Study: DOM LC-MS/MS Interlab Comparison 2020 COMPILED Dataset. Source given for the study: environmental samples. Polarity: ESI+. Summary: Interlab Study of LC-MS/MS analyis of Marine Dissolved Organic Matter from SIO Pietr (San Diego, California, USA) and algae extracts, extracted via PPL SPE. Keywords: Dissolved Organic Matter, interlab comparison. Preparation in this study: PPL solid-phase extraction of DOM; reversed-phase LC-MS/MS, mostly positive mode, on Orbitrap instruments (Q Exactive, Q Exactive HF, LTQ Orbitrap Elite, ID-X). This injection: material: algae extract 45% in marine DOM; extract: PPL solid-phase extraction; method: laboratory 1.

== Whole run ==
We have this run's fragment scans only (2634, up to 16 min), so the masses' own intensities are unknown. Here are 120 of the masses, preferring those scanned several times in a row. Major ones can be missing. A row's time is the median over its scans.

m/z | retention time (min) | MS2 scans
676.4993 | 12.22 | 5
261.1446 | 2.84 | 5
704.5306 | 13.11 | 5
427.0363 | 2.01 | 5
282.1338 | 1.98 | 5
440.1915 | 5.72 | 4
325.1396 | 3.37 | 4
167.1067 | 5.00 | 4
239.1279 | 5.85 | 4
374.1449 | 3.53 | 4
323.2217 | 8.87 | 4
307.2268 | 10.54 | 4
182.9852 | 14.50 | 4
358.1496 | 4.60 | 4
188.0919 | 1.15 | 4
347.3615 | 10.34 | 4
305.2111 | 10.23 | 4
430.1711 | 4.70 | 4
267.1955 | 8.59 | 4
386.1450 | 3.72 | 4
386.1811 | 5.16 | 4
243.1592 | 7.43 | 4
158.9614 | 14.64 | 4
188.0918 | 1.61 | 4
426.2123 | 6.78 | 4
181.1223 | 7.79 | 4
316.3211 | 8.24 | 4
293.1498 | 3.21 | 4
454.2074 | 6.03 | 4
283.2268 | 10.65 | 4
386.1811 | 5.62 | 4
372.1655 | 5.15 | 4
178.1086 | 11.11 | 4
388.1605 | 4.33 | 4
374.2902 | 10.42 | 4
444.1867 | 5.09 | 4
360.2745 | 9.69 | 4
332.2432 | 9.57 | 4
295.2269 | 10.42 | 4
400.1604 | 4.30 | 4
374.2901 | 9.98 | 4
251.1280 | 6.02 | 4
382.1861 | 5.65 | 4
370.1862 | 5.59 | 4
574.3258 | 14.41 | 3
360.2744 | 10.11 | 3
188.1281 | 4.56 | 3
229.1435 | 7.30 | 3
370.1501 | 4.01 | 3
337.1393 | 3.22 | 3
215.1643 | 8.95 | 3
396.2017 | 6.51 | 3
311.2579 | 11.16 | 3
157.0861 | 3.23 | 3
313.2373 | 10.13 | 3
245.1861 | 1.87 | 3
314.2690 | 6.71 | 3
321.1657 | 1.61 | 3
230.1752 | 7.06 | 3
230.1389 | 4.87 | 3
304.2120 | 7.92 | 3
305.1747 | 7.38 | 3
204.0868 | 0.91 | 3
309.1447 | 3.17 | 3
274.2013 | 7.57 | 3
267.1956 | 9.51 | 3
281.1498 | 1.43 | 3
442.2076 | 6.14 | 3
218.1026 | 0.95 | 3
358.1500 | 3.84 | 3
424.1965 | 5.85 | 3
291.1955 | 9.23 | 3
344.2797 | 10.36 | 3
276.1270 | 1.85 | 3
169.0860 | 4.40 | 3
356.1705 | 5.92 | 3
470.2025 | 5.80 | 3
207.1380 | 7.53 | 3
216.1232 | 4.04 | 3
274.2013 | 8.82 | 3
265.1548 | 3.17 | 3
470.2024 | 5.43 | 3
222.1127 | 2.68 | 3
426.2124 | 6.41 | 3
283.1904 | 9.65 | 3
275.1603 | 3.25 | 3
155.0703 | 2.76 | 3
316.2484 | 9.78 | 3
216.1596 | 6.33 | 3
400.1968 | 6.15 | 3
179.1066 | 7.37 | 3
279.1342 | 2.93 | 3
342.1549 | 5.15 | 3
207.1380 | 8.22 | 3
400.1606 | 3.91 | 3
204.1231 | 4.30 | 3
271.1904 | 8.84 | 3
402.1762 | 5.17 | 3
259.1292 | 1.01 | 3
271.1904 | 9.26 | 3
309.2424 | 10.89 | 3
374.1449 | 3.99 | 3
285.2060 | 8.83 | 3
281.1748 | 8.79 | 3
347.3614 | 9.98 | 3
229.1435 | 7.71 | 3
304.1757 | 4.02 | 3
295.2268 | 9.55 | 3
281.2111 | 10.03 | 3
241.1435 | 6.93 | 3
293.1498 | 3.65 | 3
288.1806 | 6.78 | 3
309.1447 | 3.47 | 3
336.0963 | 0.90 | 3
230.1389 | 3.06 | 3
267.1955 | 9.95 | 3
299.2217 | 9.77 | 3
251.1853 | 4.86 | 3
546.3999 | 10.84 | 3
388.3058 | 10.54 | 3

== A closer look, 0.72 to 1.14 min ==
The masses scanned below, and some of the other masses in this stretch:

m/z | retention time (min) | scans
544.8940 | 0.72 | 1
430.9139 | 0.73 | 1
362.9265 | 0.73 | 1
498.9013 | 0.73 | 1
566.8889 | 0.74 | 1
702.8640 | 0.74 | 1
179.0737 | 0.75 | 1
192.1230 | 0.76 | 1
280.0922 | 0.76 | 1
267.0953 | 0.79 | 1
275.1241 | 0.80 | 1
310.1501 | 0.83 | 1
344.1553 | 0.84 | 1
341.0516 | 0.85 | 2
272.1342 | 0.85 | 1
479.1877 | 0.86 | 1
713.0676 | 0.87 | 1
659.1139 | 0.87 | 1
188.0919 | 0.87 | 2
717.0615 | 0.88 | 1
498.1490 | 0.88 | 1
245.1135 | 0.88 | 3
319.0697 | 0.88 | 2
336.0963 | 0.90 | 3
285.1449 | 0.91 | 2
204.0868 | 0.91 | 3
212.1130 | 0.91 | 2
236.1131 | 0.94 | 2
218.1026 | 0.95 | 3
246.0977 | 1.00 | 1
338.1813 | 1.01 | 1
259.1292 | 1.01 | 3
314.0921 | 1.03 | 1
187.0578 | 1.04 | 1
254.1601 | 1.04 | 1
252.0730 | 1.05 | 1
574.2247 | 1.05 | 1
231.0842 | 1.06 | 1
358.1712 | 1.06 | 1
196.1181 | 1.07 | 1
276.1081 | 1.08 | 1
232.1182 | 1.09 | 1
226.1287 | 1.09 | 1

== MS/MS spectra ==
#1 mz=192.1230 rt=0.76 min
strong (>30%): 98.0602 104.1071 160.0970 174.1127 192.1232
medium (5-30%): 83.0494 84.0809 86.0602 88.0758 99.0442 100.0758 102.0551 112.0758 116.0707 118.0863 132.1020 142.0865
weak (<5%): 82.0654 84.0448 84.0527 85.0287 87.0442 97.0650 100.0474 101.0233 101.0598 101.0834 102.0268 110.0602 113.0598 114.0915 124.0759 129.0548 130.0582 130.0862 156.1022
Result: Ion C8H18NO4+, likely [M+H]+ of C8H17NO4; structure open.
Assigned peaks:
- 82.0654: C5H8N+
- 83.0494: C5H7O+
- 84.0448: C4H6NO+
- 84.0809: C5H10N+
- 85.0287: C4H5O2+
- 86.0602: C4H8NO+
- 87.0442: C4H7O2+
- 88.0758: C4H10NO+
- 97.0650: C6H9O+
- 98.0602: C5H8NO+
- 99.0442: C5H7O2+
- 100.0758: C5H10NO+ (C3H8O3 lost)
- 101.0233: C4H5O3+
- 101.0598: C5H9O2+ (C3H9NO2 lost)
- 102.0551: C4H8NO2+ (C4H10O2 lost)
- 104.1071: C5H14NO+ (C3H4O3 lost)
- 110.0602: C6H8NO+
- 112.0758: C6H10NO+
- 113.0598: C6H9O2+
- 114.0915: C6H12NO+ (C2H6O3 lost)
- 116.0707: C5H10NO2+ (C3H8O2 lost)
- 118.0863: C5H12NO2+ (C3H6O2 lost)
- 124.0759: C7H10NO+
- 129.0548: C6H9O3+
- 130.0862: C6H12NO2+ (C2H6O2 lost)
- 132.1020: C6H14NO2+ (C2H4O2 lost)
- 142.0865: C7H12NO2+
- 156.1022: C8H14NO2+ (2 H2O lost)
- 160.0970: C7H14NO3+ (CH4O lost)
- 174.1127: C8H16NO3+ (H2O lost)
- 192.1232: C8H18NO4+ (precursor)

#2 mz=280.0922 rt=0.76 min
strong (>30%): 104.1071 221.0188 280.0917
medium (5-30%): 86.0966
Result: C8H20NO6P, seen as [M+Na]+; assigned to Glycero-3-phosphocholine, C[N+](C)(C)CCOP(=O)([O-])OCC(O)CO. Class: Glycerophospholipids.
Assigned peaks:
- 86.0966: C5H12N+
- 104.1071: C5H14NO+ choline
- 221.0188: C5H11NaO6P+ (piece *CCOP(=O)([O-])OCC(O)CO)
- 280.0917: C8H20NNaO6P+ (precursor)
Structure candidates for C8H20NO6P [M+Na]+, most likely first:
- Glycero-3-phosphocholine, C[N+](C)(C)CCOP(=O)([O-])OCC(O)CO: 98%
- something else: 2%

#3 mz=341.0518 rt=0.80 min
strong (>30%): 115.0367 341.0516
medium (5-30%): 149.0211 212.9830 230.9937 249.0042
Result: [M+Na]+ of C9H18O10S; probably O=S(=O)(O)CC1OC(OCC(O)CO)C(O)C(O)C1O or a near isomer. Class: Glycerolipids.
Assigned peaks:
- 115.0367: C3H8NaO3+
- 249.0042: C6H10NaO7S+ (C3H8O3 lost)
- 341.0516: C9H18NaO10S+ (precursor)

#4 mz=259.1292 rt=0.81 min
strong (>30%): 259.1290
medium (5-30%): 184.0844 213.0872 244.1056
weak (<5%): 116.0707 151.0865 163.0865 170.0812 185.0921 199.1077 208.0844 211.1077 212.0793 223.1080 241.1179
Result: Ion C11H19N2O5+, likely [M+H]+ of C11H18N2O5; structure open.
Assigned peaks:
- 116.0707: C5H10NO2+
- 151.0865: C8H11N2O+
- 163.0865: C9H11N2O+
- 170.0812: C8H12NO3+ (C3H7NO2 lost)
- 184.0844: C8H12N2O3+•
- 185.0921: C8H13N2O3+ (C3H6O2 lost)
- 199.1077: C9H15N2O3+ (C2H4O2 lost)
- 211.1077: C10H15N2O3+ (CH4O2 lost)
- 212.0793: C9H12N2O4+•
- 213.0872: C9H13N2O4+ (C2H6O lost)
- 223.1080: C11H15N2O3+ (2 H2O lost)
- 241.1179: C11H17N2O4+ (H2O lost)
- 244.1056: C10H16N2O5+•
- 259.1290: C11H19N2O5+ (precursor)
Structure candidates for C11H18N2O5 [M+H]+, most likely first:
- aplysiapalythine C, CN=C1CC(O)(CO)CC(NCC(=O)O)=C1OC: 29%
- COC1=C(NC=C(O)CO)CC(O)(CO)CC1=N (in silico): 6%
- something else: 65%

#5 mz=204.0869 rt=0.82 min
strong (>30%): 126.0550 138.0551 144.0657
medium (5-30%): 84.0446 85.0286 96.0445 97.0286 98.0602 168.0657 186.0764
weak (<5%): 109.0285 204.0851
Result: Ion formula C8H14NO5+; adduct and structure open. Class: Organooxygen compounds. Possibly formed in the source.
Assigned peaks:
- 84.0446: C4H6NO+
- 85.0286: C4H5O2+
- 96.0445: C5H6NO+
- 97.0286: C5H5O2+
- 98.0602: C5H8NO+
- 109.0285: C6H5O2+
- 126.0550: C6H8NO2+ (C2H6O3 lost)
- 138.0551: C7H8NO2+
- 144.0657: C6H10NO3+ (C2H4O2 lost)
- 168.0657: C8H10NO3+ (2 H2O lost)
- 186.0764: C8H12NO4+ (H2O lost)
- 204.0851: C8H14NO5+ (precursor)

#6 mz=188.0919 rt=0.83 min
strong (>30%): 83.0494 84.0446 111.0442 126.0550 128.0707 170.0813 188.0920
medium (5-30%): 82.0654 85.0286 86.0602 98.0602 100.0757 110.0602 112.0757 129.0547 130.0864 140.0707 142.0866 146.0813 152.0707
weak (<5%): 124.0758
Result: Ion formula C8H14NO4+; adduct and structure open. Class: Organooxygen compounds.
Assigned peaks:
- 82.0654: C5H8N+
- 83.0494: C5H7O+
- 84.0446: C4H6NO+
- 85.0286: C4H5O2+
- 86.0602: C4H8NO+
- 98.0602: C5H8NO+ (C3H6O3 lost)
- 100.0757: C5H10NO+ (C3H4O3 lost)
- 110.0602: C6H8NO+ (C2H6O3 lost)
- 111.0442: C6H7O2+ (C2H7NO2 lost)
- 112.0757: C6H10NO+ (C2H4O3 lost)
- 124.0758: C7H10NO+ (CH2O2 + H2O lost)
- 126.0550: C6H8NO2+ (C2H6O2 lost)
- 128.0707: C6H10NO2+ (C2H4O2 lost)
- 129.0547: C6H9O3+ (C2H5NO lost)
- 130.0864: C6H12NO2+ (C2H2O2 lost)
- 140.0707: C7H10NO2+ (CH4O2 lost)
- 142.0866: C7H12NO2+ (CH2O2 lost)
- 146.0813: C6H12NO3+ (C2H2O lost)
- 152.0707: C8H10NO2+ (2 H2O lost)
- 170.0813: C8H12NO3+ (H2O lost)
- 188.0920: C8H14NO4+ (precursor)

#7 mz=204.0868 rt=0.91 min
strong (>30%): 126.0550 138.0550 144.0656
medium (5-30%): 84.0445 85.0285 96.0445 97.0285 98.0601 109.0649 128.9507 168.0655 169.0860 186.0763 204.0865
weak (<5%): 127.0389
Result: Ion formula C8H14NO5+; adduct and structure open. Possibly formed in the source.
Assigned peaks:
- 84.0445: C4H6NO+
- 85.0285: C4H5O2+
- 96.0445: C5H6NO+
- 97.0285: C5H5O2+
- 98.0601: C5H8NO+
- 109.0649: C7H9O+ (CH5NO4 lost)
- 126.0550: C6H8NO2+ (C2H6O3 lost)
- 127.0389: C6H7O3+ (C2H7NO2 lost)
- 138.0550: C7H8NO2+
- 144.0656: C6H10NO3+ (C2H4O2 lost)
- 168.0655: C8H10NO3+ (2 H2O lost)
- 186.0763: C8H12NO4+ (H2O lost)
- 204.0865: C8H14NO5+ (precursor)

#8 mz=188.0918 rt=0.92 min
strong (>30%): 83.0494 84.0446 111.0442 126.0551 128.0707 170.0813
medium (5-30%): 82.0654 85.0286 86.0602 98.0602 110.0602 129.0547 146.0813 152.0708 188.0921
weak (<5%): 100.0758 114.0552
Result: Ion formula C8H14NO4+; adduct and structure open. Class: Organooxygen compounds.
Assigned peaks:
- 82.0654: C5H8N+
- 83.0494: C5H7O+
- 84.0446: C4H6NO+
- 85.0286: C4H5O2+
- 86.0602: C4H8NO+
- 98.0602: C5H8NO+ (C3H6O3 lost)
- 100.0758: C5H10NO+ (C3H4O3 lost)
- 110.0602: C6H8NO+ (C2H6O3 lost)
- 111.0442: C6H7O2+ (C2H7NO2 lost)
- 114.0552: C5H8NO2+ (C3H6O2 lost)
- 126.0551: C6H8NO2+ (C2H6O2 lost)
- 128.0707: C6H10NO2+ (C2H4O2 lost)
- 129.0547: C6H9O3+ (C2H5NO lost)
- 146.0813: C6H12NO3+ (C2H2O lost)
- 152.0708: C8H10NO2+ (2 H2O lost)
- 170.0813: C8H12NO3+ (H2O lost)
- 188.0921: C8H14NO4+ (precursor)

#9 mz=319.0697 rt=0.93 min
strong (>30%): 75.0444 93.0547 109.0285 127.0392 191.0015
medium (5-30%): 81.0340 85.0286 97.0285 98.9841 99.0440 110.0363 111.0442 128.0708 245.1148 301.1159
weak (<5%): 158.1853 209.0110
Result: Elutes with scan 3, and the two masses fit one molecule, C9H18O10S, as [M+Na]+ there and [M+H]+ here. That would make the ion C9H19O10S+.
Assigned peaks:
- 75.0444: C3H7O2+
- 81.0340: C5H5O+
- 85.0286: C4H5O2+
- 93.0547: C3H9O3+
- 97.0285: C5H5O2+
- 99.0440: C5H7O2+
- 109.0285: C6H5O2+
- 110.0363: C6H6O2+•
- 111.0442: C6H7O2+
- 127.0392: C6H7O3+
- 191.0015: C6H7O5S+
- 209.0110: C6H9O6S+
Structure candidates for C9H18O10S [M+H]+, most likely first:
- O=S(=O)(O)CC1OC(OCC(O)CO)C(O)C(O)C1O: 48%
- O=S(=O)(O)CC1OC(OC(CO)CO)C(O)C(O)C1O: 12%
- something else: 40%

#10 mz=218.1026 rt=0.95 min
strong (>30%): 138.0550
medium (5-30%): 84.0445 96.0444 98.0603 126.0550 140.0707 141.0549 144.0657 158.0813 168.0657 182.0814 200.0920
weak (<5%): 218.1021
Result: Ion formula C9H16NO5+; adduct and structure open.
Assigned peaks:
- 84.0445: C4H6NO+
- 96.0444: C5H6NO+
- 98.0603: C5H8NO+
- 126.0550: C6H8NO2+ (C3H8O3 lost)
- 138.0550: C7H8NO2+
- 140.0707: C7H10NO2+ (C2H6O3 lost)
- 141.0549: C7H9O3+ (C2H7NO2 lost)
- 144.0657: C6H10NO3+ (C3H6O2 lost)
- 158.0813: C7H12NO3+ (C2H4O2 lost)
- 168.0657: C8H10NO3+
- 182.0814: C9H12NO3+ (2 H2O lost)
- 200.0920: C9H14NO4+ (H2O lost)
- 218.1021: C9H16NO5+ (precursor)

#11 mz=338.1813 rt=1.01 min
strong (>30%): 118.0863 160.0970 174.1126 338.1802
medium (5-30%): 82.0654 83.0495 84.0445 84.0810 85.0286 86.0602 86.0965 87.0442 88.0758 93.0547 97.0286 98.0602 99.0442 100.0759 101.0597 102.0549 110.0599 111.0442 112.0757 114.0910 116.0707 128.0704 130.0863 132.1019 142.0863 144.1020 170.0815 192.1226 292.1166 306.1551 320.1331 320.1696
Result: Ion formula C14H28NO8+; adduct and structure open.
Assigned peaks:
- 82.0654: C5H8N+
- 83.0495: C5H7O+
- 84.0445: C4H6NO+
- 84.0810: C5H10N+
- 85.0286: C4H5O2+
- 86.0602: C4H8NO+
- 86.0965: C5H12N+
- 87.0442: C4H7O2+
- 88.0758: C4H10NO+
- 93.0547: C3H9O3+
- 97.0286: C5H5O2+
- 98.0602: C5H8NO+
- 99.0442: C5H7O2+
- 100.0759: C5H10NO+
- 101.0597: C5H9O2+
- 102.0549: C4H8NO2+
- 110.0599: C6H8NO+
- 111.0442: C6H7O2+
- 112.0757: C6H10NO+
- 114.0910: C6H12NO+
- 116.0707: C5H10NO2+
- 118.0863: C5H12NO2+
- 128.0704: C6H10NO2+
- 130.0863: C6H12NO2+
- 132.1019: C6H14NO2+
- 142.0863: C7H12NO2+
- 144.1020: C7H14NO2+
- 160.0970: C7H14NO3+
- 170.0815: C8H12NO3+
- 174.1126: C8H16NO3+
- 192.1226: C8H18NO4+
- 306.1551: C13H24NO7+ (CH4O lost)
- 338.1802: C14H28NO8+ (precursor)

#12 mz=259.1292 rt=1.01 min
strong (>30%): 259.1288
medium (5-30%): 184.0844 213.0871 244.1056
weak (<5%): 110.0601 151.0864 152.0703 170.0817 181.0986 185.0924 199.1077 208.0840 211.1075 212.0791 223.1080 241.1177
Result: Ion C11H19N2O5+, likely [M+H]+ of C11H18N2O5; structure open.
Assigned peaks:
- 110.0601: C6H8NO+
- 151.0864: C8H11N2O+
- 152.0703: C8H10NO2+
- 170.0817: C8H12NO3+ (C3H7NO2 lost)
- 184.0844: C8H12N2O3+•
- 185.0924: C8H13N2O3+ (C3H6O2 lost)
- 199.1077: C9H15N2O3+ (C2H4O2 lost)
- 211.1075: C10H15N2O3+ (CH4O2 lost)
- 212.0791: C9H12N2O4+•
- 213.0871: C9H13N2O4+ (C2H6O lost)
- 223.1080: C11H15N2O3+ (2 H2O lost)
- 241.1177: C11H17N2O4+ (H2O lost)
- 244.1056: C10H16N2O5+•
- 259.1288: C11H19N2O5+ (precursor)
Structure candidates for C11H18N2O5 [M+H]+, most likely first:
- aplysiapalythine C, CN=C1CC(O)(CO)CC(NCC(=O)O)=C1OC: 29%
- COC1=C(NC=C(O)CO)CC(O)(CO)CC1=N (in silico): 6%
- something else: 65%

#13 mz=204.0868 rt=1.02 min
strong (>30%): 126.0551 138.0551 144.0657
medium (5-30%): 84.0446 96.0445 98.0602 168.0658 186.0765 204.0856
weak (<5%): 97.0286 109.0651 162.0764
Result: Ion formula C8H14NO5+; adduct and structure open. Possibly formed in the source.
Assigned peaks:
- 84.0446: C4H6NO+
- 96.0445: C5H6NO+
- 97.0286: C5H5O2+
- 98.0602: C5H8NO+
- 109.0651: C7H9O+ (CH5NO4 lost)
- 126.0551: C6H8NO2+ (C2H6O3 lost)
- 138.0551: C7H8NO2+
- 144.0657: C6H10NO3+ (C2H4O2 lost)
- 162.0764: C6H12NO4+ (C2H2O lost)
- 168.0658: C8H10NO3+ (2 H2O lost)
- 186.0765: C8H12NO4+ (H2O lost)
- 204.0856: C8H14NO5+ (precursor)

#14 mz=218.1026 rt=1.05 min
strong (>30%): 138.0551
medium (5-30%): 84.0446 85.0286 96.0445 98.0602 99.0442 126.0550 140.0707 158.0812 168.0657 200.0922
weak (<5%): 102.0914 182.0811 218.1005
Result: Ion formula C9H16NO5+; adduct and structure open.
Assigned peaks:
- 84.0446: C4H6NO+
- 85.0286: C4H5O2+
- 96.0445: C5H6NO+
- 98.0602: C5H8NO+
- 99.0442: C5H7O2+
- 102.0914: C5H12NO+
- 126.0550: C6H8NO2+ (C3H8O3 lost)
- 138.0551: C7H8NO2+
- 140.0707: C7H10NO2+ (C2H6O3 lost)
- 158.0812: C7H12NO3+ (C2H4O2 lost)
- 168.0657: C8H10NO3+
- 182.0811: C9H12NO3+ (2 H2O lost)
- 200.0922: C9H14NO4+ (H2O lost)
- 218.1005: C9H16NO5+ (precursor)

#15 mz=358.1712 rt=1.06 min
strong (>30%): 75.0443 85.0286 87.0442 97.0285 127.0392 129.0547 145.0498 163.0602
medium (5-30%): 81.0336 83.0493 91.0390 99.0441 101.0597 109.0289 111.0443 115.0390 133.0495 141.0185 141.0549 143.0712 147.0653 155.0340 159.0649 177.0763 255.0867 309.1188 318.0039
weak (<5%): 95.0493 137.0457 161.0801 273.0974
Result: Ion C13H28NO10+, likely [M+NH4]+ of C13H24O10; structure open. Class: Organooxygen compounds.
Assigned peaks:
- 75.0443: C3H7O2+
- 81.0336: C5H5O+
- 83.0493: C5H7O+
- 85.0286: C4H5O2+
- 87.0442: C4H7O2+
- 91.0390: C3H7O3+
- 95.0493: C6H7O+
- 97.0285: C5H5O2+
- 99.0441: C5H7O2+
- 101.0597: C5H9O2+
- 109.0289: C6H5O2+
- 111.0443: C6H7O2+
- 115.0390: C5H7O3+
- 127.0392: C6H7O3+
- 129.0547: C6H9O3+
- 133.0495: C5H9O4+
- 141.0185: C6H5O4+
- 141.0549: C7H9O3+
- 143.0712: C7H11O3+
- 145.0498: C6H9O4+
- 147.0653: C6H11O4+
- 155.0340: C7H7O4+
- 159.0649: C7H11O4+
- 161.0801: C7H13O4+
- 163.0602: C6H11O5+
- 177.0763: C7H13O5+
- 255.0867: C12H15O6+
- 273.0974: C12H17O7+
- 309.1188: C12H21O9+

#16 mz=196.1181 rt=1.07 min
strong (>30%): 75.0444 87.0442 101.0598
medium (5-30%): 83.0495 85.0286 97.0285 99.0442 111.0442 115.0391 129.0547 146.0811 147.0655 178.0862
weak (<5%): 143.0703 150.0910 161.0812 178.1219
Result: Ion formula C7H18NO5+; adduct and structure open. Class: Organooxygen compounds.
Assigned peaks:
- 75.0444: C3H7O2+
- 83.0495: C5H7O+
- 85.0286: C4H5O2+
- 87.0442: C4H7O2+
- 97.0285: C5H5O2+
- 99.0442: C5H7O2+
- 101.0598: C5H9O2+
- 111.0442: C6H7O2+
- 115.0391: C5H7O3+
- 129.0547: C6H9O3+
- 143.0703: C7H11O3+ (2 H2O + NH3 lost)
- 147.0655: C6H11O4+
- 161.0812: C7H13O4+ (H2O + NH3 lost)

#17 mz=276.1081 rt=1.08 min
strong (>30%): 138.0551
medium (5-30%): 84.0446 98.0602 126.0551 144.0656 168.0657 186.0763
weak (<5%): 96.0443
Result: Ion formula C11H18NO7+; adduct and structure open. Class: Organooxygen compounds.
Assigned peaks:
- 84.0446: C4H6NO+
- 96.0443: C5H6NO+
- 98.0602: C5H8NO+
- 126.0551: C6H8NO2+
- 138.0551: C7H8NO2+
- 144.0656: C6H10NO3+
- 168.0657: C8H10NO3+
- 186.0763: C8H12NO4+ (C3H6O3 lost)

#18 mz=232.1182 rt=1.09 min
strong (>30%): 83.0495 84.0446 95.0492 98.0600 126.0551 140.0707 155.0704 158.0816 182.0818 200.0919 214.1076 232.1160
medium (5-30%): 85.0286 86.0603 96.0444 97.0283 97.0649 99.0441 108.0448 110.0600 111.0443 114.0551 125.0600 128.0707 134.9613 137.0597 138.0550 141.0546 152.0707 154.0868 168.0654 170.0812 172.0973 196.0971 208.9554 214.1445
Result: Ion formula C10H18NO5+; adduct and structure open.
Assigned peaks:
- 83.0495: C5H7O+
- 84.0446: C4H6NO+
- 85.0286: C4H5O2+
- 86.0603: C4H8NO+
- 95.0492: C6H7O+
- 96.0444: C5H6NO+
- 97.0283: C5H5O2+
- 97.0649: C6H9O+
- 98.0600: C5H8NO+
- 99.0441: C5H7O2+
- 108.0448: C6H6NO+
- 110.0600: C6H8NO+
- 111.0443: C6H7O2+
- 114.0551: C5H8NO2+
- 125.0600: C7H9O2+
- 126.0551: C6H8NO2+
- 128.0707: C6H10NO2+
- 137.0597: C8H9O2+
- 138.0550: C7H8NO2+
- 140.0707: C7H10NO2+ (C3H8O3 lost)
- 141.0546: C7H9O3+ (C3H9NO2 lost)
- 152.0707: C8H10NO2+
- 154.0868: C8H12NO2+ (C2H6O3 lost)
- 155.0704: C8H11O3+ (C2H7NO2 lost)
- 158.0816: C7H12NO3+ (C3H6O2 lost)
- 168.0654: C8H10NO3+
- 170.0812: C8H12NO3+ (C2H6O2 lost)
- 172.0973: C8H14NO3+ (C2H4O2 lost)
- 182.0818: C9H12NO3+
- 196.0971: C10H14NO3+ (2 H2O lost)
- 200.0919: C9H14NO4+ (CH4O lost)
- 214.1076: C10H16NO4+ (H2O lost)
- 232.1160: C10H18NO5+ (precursor)

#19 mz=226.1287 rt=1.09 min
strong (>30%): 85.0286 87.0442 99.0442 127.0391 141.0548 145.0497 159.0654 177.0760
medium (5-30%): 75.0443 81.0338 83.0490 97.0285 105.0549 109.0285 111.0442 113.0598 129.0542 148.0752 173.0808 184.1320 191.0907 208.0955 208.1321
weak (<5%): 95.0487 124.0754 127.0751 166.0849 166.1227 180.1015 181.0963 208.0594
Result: Ion C8H20NO6+, likely [M+NH4]+ of C8H16O6; structure open. Class: Organooxygen compounds.
Assigned peaks:
- 75.0443: C3H7O2+
- 81.0338: C5H5O+
- 83.0490: C5H7O+
- 85.0286: C4H5O2+
- 87.0442: C4H7O2+
- 95.0487: C6H7O+
- 97.0285: C5H5O2+
- 99.0442: C5H7O2+
- 105.0549: C4H9O3+
- 109.0285: C6H5O2+
- 111.0442: C6H7O2+
- 113.0598: C6H9O2+
- 127.0391: C6H7O3+
- 127.0751: C7H11O2+
- 129.0542: C6H9O3+
- 141.0548: C7H9O3+
- 145.0497: C6H9O4+
- 159.0654: C7H11O4+
- 173.0808: C8H13O4+ (2 H2O + NH3 lost)
- 177.0760: C7H13O5+
- 191.0907: C8H15O5+ (H2O + NH3 lost)

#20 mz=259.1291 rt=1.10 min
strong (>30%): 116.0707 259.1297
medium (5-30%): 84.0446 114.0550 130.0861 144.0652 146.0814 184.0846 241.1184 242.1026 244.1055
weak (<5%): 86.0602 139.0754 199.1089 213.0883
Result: Ion C11H19N2O5+, likely [M+H]+ of C11H18N2O5; structure open. Class: Carboxylic acids and derivatives.
Assigned peaks:
- 84.0446: C4H6NO+
- 86.0602: C4H8NO+
- 114.0550: C5H8NO2+
- 116.0707: C5H10NO2+
- 130.0861: C6H12NO2+
- 139.0754: C8H11O2+
- 144.0652: C6H10NO3+
- 146.0814: C6H12NO3+
- 199.1089: C9H15N2O3+ (C2H4O2 lost)
- 241.1184: C11H17N2O4+ (H2O lost)
- 242.1026: C11H16NO5+ (NH3 lost)
- 244.1055: C10H16N2O5+•
- 259.1297: C11H19N2O5+ (precursor)

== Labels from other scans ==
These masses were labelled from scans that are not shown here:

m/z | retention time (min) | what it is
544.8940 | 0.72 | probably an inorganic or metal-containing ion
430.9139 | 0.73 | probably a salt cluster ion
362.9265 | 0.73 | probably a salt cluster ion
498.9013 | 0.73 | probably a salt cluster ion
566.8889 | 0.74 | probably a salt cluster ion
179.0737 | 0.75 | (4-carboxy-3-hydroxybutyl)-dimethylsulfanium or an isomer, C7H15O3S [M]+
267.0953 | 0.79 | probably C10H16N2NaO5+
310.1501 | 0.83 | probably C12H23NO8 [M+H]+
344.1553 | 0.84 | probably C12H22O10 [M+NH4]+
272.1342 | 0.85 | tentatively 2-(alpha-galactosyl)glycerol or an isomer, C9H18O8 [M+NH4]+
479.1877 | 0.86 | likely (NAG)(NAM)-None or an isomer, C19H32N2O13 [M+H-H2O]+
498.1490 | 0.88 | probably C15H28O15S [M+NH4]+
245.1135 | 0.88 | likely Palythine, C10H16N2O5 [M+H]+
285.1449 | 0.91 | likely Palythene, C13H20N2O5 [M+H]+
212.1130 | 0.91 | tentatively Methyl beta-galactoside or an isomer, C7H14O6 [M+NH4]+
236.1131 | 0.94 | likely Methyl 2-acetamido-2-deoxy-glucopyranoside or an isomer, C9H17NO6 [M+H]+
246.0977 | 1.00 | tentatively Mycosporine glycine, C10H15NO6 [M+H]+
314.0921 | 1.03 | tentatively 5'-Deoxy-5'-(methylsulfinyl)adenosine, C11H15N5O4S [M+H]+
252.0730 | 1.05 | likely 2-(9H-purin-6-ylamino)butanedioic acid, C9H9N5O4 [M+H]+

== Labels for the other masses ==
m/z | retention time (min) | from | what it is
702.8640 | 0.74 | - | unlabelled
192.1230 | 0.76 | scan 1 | probably C8H17NO4 [M+H]+
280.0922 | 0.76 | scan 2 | Glycero-3-phosphocholine, C8H20NO6P [M+Na]+
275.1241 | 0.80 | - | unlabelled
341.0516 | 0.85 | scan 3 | likely O=S(=O)(O)CC1OC(OCC(O)CO)C(O)C(O)C1O or an isomer, C9H18O10S [M+Na]+
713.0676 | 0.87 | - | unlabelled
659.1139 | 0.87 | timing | probably [2M+Na]+ of the molecule that gives 341.0516 (likely O=S(=O)(O)CC1OC(OCC(O)CO)C(O)C(O)C1O or an isomer)
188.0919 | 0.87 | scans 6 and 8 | C8H14NO4+
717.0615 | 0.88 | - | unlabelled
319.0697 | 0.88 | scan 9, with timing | probably [M+H]+ of the molecule that gives 341.0516 (likely O=S(=O)(O)CC1OC(OCC(O)CO)C(O)C(O)C1O or an isomer)
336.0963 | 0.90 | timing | probably [M+NH4]+ of the molecule that gives 341.0516 (likely O=S(=O)(O)CC1OC(OCC(O)CO)C(O)C(O)C1O or an isomer)
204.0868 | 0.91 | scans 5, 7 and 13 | C8H14NO5+
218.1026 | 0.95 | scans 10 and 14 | C9H16NO5+
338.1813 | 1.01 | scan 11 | C14H28NO8+
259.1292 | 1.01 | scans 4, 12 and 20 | probably C11H18N2O5 [M+H]+
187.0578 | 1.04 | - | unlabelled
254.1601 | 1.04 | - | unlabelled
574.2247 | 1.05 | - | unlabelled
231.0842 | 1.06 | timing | probably [M+Na]+ of the molecule that gives 226.1287 (C8H16O6)
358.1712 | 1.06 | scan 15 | probably C13H24O10 [M+NH4]+
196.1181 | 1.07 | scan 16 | C7H18NO5+
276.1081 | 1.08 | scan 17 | C11H18NO7+
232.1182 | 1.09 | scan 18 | C10H18NO5+
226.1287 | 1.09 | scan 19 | probably C8H16O6 [M+NH4]+

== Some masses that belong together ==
- At 0.85 min, 4 masses probably come from one molecule, likely O=S(=O)(O)CC1OC(OCC(O)CO)C(O)C(O)C1O or an isomer (C9H18O10S): 341.0516 [M+Na]+, 319.0697 [M+H]+, 336.0963 [M+NH4]+ and 659.1139 [2M+Na]+.
- At 1.09 min, 2 masses probably come from one molecule, C8H16O6: 226.1287 [M+NH4]+ and 231.0842 [M+Na]+.